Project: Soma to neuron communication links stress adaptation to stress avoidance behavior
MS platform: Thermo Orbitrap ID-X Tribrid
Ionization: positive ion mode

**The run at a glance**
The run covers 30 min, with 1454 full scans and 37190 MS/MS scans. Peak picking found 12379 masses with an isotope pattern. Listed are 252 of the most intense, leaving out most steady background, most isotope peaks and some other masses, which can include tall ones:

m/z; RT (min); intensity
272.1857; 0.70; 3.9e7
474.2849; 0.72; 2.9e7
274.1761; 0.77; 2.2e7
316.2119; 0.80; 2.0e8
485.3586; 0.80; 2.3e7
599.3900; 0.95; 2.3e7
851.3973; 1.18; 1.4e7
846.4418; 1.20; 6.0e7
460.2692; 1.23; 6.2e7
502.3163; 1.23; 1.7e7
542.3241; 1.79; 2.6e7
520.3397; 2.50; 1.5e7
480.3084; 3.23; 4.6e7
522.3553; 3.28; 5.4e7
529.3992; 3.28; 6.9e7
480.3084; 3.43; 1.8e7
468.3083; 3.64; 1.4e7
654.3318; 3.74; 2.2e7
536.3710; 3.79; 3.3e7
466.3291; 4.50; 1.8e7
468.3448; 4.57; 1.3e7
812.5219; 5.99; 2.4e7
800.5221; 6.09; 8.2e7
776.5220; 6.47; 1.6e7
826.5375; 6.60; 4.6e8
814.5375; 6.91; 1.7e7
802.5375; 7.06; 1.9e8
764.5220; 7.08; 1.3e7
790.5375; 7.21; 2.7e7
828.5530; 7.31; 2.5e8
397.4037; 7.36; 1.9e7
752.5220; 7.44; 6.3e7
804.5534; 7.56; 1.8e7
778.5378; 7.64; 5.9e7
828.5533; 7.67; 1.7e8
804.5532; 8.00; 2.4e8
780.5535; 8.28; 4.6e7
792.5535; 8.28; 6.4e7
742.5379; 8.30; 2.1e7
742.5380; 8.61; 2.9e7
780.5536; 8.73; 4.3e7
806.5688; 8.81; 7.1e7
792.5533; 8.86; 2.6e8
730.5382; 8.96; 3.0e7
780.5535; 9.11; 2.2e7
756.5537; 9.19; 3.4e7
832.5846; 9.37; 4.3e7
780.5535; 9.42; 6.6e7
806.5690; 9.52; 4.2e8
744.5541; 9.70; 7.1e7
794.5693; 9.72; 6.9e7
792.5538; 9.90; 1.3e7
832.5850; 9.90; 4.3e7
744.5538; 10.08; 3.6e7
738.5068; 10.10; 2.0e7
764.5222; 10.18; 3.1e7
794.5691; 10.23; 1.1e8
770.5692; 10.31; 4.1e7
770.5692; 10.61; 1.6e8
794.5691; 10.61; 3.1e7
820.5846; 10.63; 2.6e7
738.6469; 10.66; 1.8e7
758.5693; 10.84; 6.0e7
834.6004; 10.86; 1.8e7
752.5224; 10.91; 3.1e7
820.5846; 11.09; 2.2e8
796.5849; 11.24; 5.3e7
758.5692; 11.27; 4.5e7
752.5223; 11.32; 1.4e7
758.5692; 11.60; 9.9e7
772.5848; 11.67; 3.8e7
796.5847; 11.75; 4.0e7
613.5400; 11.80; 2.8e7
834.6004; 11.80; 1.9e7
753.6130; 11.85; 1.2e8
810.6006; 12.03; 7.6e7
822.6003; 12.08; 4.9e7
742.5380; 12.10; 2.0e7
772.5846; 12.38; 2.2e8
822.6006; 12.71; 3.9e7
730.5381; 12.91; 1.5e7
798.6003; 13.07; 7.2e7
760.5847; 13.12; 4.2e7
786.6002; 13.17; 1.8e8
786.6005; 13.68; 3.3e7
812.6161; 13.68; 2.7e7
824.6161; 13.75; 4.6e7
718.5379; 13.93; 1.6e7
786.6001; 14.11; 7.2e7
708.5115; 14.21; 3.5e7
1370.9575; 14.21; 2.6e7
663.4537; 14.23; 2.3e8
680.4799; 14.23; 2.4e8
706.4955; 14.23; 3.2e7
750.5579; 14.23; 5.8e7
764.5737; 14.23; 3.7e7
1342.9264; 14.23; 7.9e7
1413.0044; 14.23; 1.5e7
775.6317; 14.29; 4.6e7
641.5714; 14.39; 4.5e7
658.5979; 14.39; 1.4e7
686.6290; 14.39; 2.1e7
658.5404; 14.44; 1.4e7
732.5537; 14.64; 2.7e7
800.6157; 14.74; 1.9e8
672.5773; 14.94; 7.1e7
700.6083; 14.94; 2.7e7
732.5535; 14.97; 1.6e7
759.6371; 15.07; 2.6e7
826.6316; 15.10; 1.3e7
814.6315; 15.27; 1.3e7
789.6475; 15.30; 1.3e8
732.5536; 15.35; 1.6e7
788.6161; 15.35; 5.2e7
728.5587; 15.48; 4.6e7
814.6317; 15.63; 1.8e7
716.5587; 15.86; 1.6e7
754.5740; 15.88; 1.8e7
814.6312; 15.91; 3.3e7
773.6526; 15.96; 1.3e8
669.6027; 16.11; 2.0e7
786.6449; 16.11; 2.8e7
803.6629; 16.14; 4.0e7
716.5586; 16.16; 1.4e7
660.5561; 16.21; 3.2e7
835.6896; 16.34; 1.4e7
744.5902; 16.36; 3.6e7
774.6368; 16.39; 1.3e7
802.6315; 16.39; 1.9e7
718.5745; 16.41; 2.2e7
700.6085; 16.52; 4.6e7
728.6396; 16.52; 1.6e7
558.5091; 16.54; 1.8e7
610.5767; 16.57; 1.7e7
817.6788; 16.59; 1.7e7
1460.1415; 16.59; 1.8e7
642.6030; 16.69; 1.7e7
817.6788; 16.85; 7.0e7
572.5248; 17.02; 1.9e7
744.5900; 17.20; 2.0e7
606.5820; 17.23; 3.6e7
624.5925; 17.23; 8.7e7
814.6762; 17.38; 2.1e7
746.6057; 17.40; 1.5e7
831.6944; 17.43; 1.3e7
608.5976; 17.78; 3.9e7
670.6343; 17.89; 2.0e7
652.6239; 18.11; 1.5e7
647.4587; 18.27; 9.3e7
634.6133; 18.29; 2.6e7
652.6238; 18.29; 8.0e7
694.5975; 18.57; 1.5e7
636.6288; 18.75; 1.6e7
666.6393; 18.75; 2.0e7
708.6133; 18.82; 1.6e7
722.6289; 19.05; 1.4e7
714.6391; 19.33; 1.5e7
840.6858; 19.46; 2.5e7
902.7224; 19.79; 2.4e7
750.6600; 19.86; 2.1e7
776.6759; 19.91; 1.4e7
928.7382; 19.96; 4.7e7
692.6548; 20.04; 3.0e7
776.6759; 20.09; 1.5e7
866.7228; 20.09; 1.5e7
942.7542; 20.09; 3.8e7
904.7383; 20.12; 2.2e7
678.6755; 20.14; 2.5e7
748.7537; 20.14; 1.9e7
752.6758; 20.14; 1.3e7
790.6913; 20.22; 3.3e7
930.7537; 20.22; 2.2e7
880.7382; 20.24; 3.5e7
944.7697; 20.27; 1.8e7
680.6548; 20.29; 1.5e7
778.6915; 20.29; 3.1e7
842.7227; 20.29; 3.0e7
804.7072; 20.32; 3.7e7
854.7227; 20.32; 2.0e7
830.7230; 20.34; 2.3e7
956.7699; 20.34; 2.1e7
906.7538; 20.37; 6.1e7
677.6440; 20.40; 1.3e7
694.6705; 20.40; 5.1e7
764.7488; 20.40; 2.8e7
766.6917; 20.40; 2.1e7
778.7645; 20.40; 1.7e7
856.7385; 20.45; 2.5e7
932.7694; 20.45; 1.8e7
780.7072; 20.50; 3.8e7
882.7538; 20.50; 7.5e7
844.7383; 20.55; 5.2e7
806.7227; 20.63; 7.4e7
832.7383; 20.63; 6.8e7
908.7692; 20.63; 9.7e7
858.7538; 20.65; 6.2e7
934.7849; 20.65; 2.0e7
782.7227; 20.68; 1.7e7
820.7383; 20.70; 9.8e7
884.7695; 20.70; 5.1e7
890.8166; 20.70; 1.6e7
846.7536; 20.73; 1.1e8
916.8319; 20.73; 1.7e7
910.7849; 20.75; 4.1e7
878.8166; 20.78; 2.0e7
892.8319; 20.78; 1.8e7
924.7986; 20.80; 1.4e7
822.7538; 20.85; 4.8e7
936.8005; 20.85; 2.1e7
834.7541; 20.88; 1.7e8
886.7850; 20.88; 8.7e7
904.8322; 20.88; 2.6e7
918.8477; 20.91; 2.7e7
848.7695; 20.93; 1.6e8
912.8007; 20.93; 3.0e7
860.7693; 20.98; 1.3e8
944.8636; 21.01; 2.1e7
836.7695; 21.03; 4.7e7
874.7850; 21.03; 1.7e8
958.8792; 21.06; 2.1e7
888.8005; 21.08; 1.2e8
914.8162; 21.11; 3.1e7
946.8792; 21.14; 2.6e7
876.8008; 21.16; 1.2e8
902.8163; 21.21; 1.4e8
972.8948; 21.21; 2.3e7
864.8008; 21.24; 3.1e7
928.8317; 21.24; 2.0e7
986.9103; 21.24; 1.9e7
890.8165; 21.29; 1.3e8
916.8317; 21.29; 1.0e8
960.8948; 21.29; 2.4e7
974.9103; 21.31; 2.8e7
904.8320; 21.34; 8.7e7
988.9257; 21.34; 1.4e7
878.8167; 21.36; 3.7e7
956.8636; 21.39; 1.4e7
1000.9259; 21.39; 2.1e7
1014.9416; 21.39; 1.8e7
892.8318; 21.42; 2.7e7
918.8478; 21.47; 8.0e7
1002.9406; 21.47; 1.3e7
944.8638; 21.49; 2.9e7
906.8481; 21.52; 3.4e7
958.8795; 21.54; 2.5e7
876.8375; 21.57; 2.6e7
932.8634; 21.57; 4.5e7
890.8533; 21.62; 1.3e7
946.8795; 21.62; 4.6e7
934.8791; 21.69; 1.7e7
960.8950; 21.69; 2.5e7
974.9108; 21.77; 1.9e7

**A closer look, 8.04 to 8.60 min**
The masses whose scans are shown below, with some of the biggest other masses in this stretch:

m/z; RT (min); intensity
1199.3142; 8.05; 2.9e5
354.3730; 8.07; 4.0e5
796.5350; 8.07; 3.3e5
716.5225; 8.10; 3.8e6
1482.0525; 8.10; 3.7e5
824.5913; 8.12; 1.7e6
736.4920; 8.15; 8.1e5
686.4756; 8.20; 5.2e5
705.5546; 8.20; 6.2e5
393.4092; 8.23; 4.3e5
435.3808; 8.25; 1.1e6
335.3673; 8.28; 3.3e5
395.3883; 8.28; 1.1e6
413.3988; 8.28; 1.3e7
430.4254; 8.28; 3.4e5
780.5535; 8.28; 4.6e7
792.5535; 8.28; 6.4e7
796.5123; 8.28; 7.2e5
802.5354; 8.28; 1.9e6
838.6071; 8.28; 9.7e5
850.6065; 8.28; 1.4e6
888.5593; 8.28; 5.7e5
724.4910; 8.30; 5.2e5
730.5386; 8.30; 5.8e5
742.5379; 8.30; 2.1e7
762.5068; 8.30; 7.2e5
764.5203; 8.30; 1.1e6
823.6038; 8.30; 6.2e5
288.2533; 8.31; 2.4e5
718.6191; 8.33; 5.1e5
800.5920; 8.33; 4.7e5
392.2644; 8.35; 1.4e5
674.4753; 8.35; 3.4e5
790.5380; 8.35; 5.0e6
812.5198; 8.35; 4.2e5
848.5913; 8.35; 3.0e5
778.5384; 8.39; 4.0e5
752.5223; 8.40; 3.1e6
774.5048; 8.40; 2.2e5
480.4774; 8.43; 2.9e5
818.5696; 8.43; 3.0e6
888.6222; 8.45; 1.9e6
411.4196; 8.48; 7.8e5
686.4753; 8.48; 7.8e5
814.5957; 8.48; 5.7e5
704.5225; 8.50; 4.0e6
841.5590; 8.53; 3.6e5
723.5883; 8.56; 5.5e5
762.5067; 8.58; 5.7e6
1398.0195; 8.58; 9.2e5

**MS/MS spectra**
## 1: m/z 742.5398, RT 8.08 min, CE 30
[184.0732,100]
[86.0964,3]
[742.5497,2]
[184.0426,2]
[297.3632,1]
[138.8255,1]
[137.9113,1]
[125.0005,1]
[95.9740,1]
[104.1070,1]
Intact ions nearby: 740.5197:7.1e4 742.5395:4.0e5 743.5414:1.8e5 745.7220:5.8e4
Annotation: Ion formula C41H77NO8P+; adduct and structure open. Confidence 1.00. Likely class: Glycerophospholipids.
Peak formulas, by exact mass: 184.0732 C5H15NO4P+

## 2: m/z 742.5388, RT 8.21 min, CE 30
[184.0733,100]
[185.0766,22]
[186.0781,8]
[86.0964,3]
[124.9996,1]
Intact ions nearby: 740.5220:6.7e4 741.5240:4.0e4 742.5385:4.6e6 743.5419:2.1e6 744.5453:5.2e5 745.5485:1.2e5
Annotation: Ion formula C41H77NO8P+; adduct and structure open. Confidence 0.95. Likely class: Glycerophospholipids.
Peak formulas, by exact mass: 184.0733 C5H15NO4P+

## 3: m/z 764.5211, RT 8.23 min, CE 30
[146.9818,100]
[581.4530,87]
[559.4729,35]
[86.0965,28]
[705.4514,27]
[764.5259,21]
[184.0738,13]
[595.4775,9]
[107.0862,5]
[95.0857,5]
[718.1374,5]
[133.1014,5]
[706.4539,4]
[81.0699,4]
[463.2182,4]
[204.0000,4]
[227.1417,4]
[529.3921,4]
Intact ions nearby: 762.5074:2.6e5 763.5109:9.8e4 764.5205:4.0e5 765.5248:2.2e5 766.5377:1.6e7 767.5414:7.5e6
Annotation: C41H76NNaO8P+; most likely C41H76NO8P as [M+Na]+. No structure assigned. Confidence 0.96. Likely class: Glycerophospholipids.
Peak formulas, by exact mass: 764.5259 C41H76NNaO8P+ precursor; 146.9818 C2H5NaO4P+; 133.1014 C10H13+; 107.0862 C8H11+; 95.0857 C7H11+; 86.0965 C5H12N+; 81.0699 C6H9+

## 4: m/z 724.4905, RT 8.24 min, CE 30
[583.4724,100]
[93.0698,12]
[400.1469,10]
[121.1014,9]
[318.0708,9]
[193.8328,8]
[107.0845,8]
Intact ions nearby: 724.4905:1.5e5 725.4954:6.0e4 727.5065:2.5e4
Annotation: Fragments are those of a phosphatidylethanolamine. Mass fits PE 35:5, C40H70NO8P, as [M+H]+.
Peak formulas, by exact mass: 583.4724 C38H63O4+ loss of C2H8NO4P; 121.1014 C9H13+; 107.0845 C8H11+; 93.0698 C7H9+

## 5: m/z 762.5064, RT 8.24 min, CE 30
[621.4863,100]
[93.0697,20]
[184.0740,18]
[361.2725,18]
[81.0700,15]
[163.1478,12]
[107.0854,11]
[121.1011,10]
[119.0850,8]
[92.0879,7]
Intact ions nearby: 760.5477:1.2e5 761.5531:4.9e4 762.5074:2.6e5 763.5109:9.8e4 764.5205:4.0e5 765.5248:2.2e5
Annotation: Ion formula C43H73NO8P+; adduct and structure open. Confidence 1.00. Likely class: Glycerophospholipids.
Peak formulas, by exact mass: 621.4863 C41H65O4+ loss of C2H8NO4P; 361.2725 C23H37O3+; 184.0740 C5H15NO4P+; 163.1478 C12H19+; 121.1011 C9H13+; 119.0850 C9H11+; 107.0854 C8H11+; 93.0697 C7H9+; 81.0700 C6H9+

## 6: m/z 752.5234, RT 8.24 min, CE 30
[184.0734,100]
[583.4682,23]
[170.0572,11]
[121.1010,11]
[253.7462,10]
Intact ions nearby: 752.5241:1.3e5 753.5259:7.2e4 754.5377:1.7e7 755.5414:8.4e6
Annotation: phosphatidylcholine; PC 34:5; C42H74NO8P; [M+H]+.
Peak formulas, by exact mass: 583.4682 C31H68O7P+ loss of C11H7NO; 184.0734 C5H15NO4P+; 170.0572 C4H13NO4P+; 121.1010 C9H13+

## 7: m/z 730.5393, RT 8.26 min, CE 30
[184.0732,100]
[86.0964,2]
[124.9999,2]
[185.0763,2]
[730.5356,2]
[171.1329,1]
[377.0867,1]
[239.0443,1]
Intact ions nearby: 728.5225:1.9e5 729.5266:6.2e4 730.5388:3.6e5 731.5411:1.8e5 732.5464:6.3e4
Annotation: PC 32:2, C40H76NO8P, [M+H]+; phosphatidylcholine by its class-specific fragments.
Peak formulas, by exact mass: 730.5356 C40H77NO8P+ precursor; 184.0732 C5H15NO4P+

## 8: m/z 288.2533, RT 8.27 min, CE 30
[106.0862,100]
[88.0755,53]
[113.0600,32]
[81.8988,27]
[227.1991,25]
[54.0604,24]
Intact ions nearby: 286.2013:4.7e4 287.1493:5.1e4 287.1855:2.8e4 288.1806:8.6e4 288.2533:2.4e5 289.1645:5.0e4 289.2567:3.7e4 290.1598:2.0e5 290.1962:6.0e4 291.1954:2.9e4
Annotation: Lauryl diethanolamide, CCCCCCCCCCCC(=O)N(CCO)CCO or a close isomer (C16H33NO3, [M+H]+). Confidence 0.95. Likely class: Fatty Acyls.
Peak formulas, by exact mass: 113.0600 C6H9O2+; 106.0862 C4H12NO2+ loss of C12H22O; 88.0755 C4H10NO+
Structure candidates for C16H33NO3 [M+H]+, most likely first: Lauryl diethanolamide, CCCCCCCCCCCC(=O)N(CCO)CCO (0.15); other (0.85)

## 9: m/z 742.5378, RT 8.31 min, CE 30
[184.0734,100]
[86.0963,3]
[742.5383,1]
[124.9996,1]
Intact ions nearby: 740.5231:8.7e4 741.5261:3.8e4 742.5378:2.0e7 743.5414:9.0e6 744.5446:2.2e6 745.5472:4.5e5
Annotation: C41H77NO8P+; most likely C41H76NO8P as [M+H]+. No structure assigned. Confidence 0.98. Likely class: Glycerophospholipids.
Peak formulas, by exact mass: 742.5383 C41H77NO8P+ precursor; 184.0734 C5H15NO4P+

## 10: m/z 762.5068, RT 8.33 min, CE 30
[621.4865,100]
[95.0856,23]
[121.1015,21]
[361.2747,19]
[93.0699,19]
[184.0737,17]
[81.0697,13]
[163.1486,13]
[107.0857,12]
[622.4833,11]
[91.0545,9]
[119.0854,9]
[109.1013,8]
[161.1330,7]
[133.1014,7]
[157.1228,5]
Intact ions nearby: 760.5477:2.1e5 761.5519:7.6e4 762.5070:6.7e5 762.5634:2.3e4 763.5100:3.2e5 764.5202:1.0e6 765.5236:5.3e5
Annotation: Ion formula C43H73NO8P+; adduct and structure open. Confidence 1.00. Likely class: Glycerophospholipids.
Peak formulas, by exact mass: 622.4833 C40H64NO4+ loss of C3H9O4P; 621.4865 C41H65O4+ loss of C2H8NO4P; 361.2747 C26H35N+•; 184.0737 C5H15NO4P+; 163.1486 C12H19+; 161.1330 C12H17+; 157.1228 C9H17O2+; 133.1014 C10H13+; 121.1015 C9H13+; 119.0854 C9H11+; 109.1013 C8H13+; 107.0857 C8H11+; 95.0856 C7H11+; 93.0699 C7H9+; 91.0545 C7H7+; 81.0697 C6H9+

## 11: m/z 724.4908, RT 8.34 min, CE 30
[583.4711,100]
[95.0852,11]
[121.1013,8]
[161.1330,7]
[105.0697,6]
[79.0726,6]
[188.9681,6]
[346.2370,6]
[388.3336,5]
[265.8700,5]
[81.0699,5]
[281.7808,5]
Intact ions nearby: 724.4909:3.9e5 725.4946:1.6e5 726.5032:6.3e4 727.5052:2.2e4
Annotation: PE 35:5, C40H70NO8P, [M+H]+; phosphatidylethanolamine by its class-specific fragments. Sum composition; the individual chains are not resolved.
Peak formulas, by exact mass: 583.4711 C38H63O4+ loss of C2H8NO4P; 346.2370 C21H32NO3+; 161.1330 C12H17+; 121.1013 C9H13+; 105.0697 C8H9+; 95.0852 C7H11+; 81.0699 C6H9+

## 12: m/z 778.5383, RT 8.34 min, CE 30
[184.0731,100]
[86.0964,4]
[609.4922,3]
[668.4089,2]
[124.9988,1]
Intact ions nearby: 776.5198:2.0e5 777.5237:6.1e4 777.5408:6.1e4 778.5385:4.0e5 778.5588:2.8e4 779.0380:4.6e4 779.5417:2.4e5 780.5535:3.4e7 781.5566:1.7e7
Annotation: Fragments are those of a phosphatidylcholine. Mass fits PC 36:6, C44H76NO8P, as [M+H]+.
Peak formulas, by exact mass: 184.0731 C5H15NO4P+; 86.0964 C5H12N+

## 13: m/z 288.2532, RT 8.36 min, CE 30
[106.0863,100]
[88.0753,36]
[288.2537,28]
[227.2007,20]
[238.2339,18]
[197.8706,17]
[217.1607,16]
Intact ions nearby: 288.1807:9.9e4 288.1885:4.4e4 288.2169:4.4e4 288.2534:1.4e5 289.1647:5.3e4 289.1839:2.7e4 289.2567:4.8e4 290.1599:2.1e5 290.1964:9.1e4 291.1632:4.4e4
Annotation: Lauryl diethanolamide, CCCCCCCCCCCC(=O)N(CCO)CCO or a close isomer (C16H33NO3, [M+H]+). Confidence 0.96. Likely class: Fatty Acyls.
Peak formulas, by exact mass: 288.2537 C16H34NO3+ precursor; 227.2007 C14H27O2+ loss of C2H7NO; 106.0863 C4H12NO2+ loss of C12H22O; 88.0753 C4H10NO+
Structure candidates for C16H33NO3 [M+H]+, most likely first: Lauryl diethanolamide, CCCCCCCCCCCC(=O)N(CCO)CCO (0.15); other (0.85)

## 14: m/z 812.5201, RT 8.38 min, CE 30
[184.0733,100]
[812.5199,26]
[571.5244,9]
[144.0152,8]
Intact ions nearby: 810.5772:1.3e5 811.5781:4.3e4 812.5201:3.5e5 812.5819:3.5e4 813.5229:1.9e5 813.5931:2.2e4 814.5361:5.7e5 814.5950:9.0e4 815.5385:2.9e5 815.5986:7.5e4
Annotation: Ion formula C45H76NNaO8P+; adduct and structure open. Confidence 0.98. Likely class: Glycerophospholipids. This ion alone may not settle the call.
Peak formulas, by exact mass: 812.5199 C45H76NNaO8P+ precursor; 571.5244 C42H67+

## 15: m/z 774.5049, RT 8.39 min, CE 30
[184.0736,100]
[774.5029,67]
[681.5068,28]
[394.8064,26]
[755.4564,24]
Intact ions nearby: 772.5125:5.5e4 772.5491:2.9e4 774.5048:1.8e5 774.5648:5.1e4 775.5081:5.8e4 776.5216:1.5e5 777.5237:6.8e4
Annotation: Ion formula C42H74NNaO8P+; adduct and structure open. Confidence 0.98. Likely class: Glycerophospholipids. This ion alone may not settle the call.

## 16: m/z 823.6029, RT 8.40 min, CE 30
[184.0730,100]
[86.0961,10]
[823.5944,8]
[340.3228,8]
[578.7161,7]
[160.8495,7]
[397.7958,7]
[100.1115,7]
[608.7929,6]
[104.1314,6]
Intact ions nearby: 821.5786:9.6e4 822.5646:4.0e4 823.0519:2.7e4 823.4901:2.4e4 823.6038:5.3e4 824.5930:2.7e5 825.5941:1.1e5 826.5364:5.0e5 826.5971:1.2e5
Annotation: By mass alone: 100.1115 C6H14N+, 86.0961 C5H12N+.

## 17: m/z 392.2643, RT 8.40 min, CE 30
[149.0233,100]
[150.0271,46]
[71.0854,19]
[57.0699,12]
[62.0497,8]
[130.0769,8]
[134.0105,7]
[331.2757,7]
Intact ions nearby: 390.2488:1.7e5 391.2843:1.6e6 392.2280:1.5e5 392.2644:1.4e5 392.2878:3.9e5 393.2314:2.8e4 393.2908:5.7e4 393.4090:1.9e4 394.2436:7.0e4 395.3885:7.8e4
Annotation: Best ion formula, uncertain: C19H38NO7+. This ion alone may not settle the call. Confidence 0.55. The spectrum may be mixed.
Peak formulas, by exact mass: 149.0233 C8H5O3+; 71.0854 C5H11+; 57.0699 C4H9+

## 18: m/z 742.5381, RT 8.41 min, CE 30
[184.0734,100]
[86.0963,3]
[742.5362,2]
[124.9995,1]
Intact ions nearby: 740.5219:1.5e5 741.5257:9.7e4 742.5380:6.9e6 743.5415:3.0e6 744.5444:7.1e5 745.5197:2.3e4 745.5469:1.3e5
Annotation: C41H77NO8P+; most likely C41H76NO8P as [M+H]+. No structure assigned. Confidence 0.98. Likely class: Glycerophospholipids.
Peak formulas, by exact mass: 742.5362 C41H77NO8P+ precursor; 184.0734 C5H15NO4P+

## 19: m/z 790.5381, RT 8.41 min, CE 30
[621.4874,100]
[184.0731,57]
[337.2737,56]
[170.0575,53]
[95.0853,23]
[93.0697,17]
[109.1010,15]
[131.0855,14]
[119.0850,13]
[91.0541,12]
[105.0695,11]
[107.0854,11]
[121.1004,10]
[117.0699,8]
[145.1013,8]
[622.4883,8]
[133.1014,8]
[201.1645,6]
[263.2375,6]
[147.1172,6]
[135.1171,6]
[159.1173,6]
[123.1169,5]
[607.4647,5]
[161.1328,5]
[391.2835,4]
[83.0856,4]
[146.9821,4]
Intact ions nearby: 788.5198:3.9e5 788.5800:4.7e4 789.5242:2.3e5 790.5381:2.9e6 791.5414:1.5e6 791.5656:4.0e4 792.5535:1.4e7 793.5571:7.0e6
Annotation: C45H77NO8P+; most likely C45H76NO8P as [M+H]+. No structure assigned. Confidence 1.00. Likely class: Glycerophospholipids.
Peak formulas, by exact mass: 621.4874 C41H65O4+ loss of C4H12NO4P; 391.2835 C24H39O4+; 337.2737 C21H37O3+; 263.2375 C18H31O+; 184.0731 C5H15NO4P+; 170.0575 C4H13NO4P+; 161.1328 C12H17+; 159.1173 C12H15+; 147.1172 C11H15+; 145.1013 C11H13+; 135.1171 C10H15+; 133.1014 C10H13+; 131.0855 C10H11+; 123.1169 C9H15+; 121.1004 C9H13+; 119.0850 C9H11+; 117.0699 C9H9+; 109.1010 C8H13+; 107.0854 C8H11+; 105.0695 C8H9+; 95.0853 C7H11+; 93.0697 C7H9+; 91.0541 C7H7+; 83.0856 C6H11+
Structure candidates for C45H76NO8P [M+H]+, most likely first: CCC=CCC=CCC=CCC=CCC=CCCCC(=O)OC(COC(=O)CCCCCCCC=CCC=CCCCCC)COP(=O)(O)OCCN(C)C (0.22); CCC=CCC=CCC=CCC=CCC=CCCCC(=O)OCC(COP(=O)(O)OCCN(C)C)OC(=O)CCCCCCCC=CCC=CCCCCC (0.17); other (0.61)

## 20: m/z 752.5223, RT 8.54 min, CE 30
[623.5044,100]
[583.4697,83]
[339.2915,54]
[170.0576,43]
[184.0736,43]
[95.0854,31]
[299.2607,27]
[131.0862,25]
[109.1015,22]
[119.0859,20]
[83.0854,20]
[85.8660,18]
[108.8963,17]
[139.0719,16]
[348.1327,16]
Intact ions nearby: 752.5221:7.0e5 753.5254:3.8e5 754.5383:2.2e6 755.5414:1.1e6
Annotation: Ion formula C42H75NO8P+; adduct and structure open. Confidence 1.00. Likely class: Glycerophospholipids.
Peak formulas, by exact mass: 623.5044 C37H70NO4P+•; 348.1327 C15H25O7P+•; 339.2915 C24H37N+•; 299.2607 C21H33N+•; 184.0736 C5H15NO4P+; 170.0576 C4H13NO4P+; 131.0862 C10H11+; 119.0859 C9H11+; 109.1015 C8H13+; 95.0854 C7H11+; 83.0854 C6H11+

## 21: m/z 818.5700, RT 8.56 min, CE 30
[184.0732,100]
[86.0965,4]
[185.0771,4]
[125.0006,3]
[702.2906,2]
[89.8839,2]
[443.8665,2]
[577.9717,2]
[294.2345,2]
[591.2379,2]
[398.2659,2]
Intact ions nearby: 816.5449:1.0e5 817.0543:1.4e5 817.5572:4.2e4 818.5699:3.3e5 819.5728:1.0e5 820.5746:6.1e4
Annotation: Ion formula C47H81NO8P+; adduct and structure open. Confidence 0.94. Likely class: Glycerophospholipids.
Peak formulas, by exact mass: 184.0732 C5H15NO4P+

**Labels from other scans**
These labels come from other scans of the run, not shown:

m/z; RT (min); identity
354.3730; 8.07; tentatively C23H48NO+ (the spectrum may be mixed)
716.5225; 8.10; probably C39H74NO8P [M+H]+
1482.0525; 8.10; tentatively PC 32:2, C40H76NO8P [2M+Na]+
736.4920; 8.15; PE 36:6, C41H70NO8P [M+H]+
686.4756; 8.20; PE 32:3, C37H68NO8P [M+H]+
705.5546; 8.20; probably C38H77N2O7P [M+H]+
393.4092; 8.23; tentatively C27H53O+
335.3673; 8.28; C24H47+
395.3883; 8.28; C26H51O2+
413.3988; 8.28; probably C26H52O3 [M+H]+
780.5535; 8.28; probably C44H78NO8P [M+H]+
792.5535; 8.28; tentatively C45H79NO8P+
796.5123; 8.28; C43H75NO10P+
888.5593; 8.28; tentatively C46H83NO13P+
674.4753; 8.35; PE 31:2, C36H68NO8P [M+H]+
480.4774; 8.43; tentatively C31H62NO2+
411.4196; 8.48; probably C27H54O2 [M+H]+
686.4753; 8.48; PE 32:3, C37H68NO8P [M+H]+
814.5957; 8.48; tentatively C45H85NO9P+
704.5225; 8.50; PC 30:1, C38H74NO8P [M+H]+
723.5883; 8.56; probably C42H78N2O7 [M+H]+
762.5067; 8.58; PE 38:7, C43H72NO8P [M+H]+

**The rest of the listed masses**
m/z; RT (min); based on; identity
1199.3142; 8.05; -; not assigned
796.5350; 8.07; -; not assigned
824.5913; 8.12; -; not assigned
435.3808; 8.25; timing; probably [M+Na]+ of the molecule that gives 413.3988 (C26H52O3)
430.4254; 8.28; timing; probably [M+NH4]+ of the molecule that gives 413.3988 (C26H52O3)
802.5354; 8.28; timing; probably [M+Na]+ of the molecule that gives 780.5535 (C44H78NO8P)
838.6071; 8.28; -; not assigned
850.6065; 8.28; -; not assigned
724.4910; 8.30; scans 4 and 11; PE 35:5, C40H70NO8P [M+H]+
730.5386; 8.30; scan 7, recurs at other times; PC 32:2, C40H76NO8P [M+H]+ (perhaps background, or a peak's tail)
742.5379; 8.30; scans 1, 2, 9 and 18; probably C41H76NO8P [M+H]+
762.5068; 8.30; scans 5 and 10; C43H73NO8P+
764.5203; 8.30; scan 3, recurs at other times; probably C41H76NO8P [M+Na]+ (perhaps background, or a peak's tail)
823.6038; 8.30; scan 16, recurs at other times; not assigned (perhaps background, or a peak's tail)
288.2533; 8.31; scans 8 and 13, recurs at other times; Lauryl diethanolamide or an isomer, C16H33NO3 [M+H]+, usually a lab contaminant (perhaps background, or a peak's tail)
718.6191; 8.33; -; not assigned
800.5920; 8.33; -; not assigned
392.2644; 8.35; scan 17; tentatively C19H38NO7+ (the spectrum may be mixed)
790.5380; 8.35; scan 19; probably C45H76NO8P [M+H]+
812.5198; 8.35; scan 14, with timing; probably [M+Na]+ of the molecule that gives 790.5380 (C45H76NO8P)
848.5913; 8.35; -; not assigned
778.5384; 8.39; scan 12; PC 36:6, C44H76NO8P [M+H]+
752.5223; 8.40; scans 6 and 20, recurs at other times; PC 34:5, C42H74NO8P [M+H]+ (perhaps background, or a peak's tail)
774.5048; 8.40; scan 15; probably C42H74NNaO8P+
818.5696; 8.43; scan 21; C47H81NO8P+
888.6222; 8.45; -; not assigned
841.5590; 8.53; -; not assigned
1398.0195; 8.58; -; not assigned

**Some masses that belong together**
- At 8.28 min, 2 masses probably come from one molecule, C44H78NO8P: 780.5535 [M+H]+ and 802.5354 [M+Na]+.
- At 8.28 min, 3 masses probably come from one molecule, C26H52O3: 413.3988 [M+H]+, 435.3808 [M+Na]+ and 430.4254 [M+NH4]+.
- At 8.35 min, 2 masses probably come from one molecule, C45H76NO8P: 790.5380 [M+H]+ and 812.5198 [M+Na]+.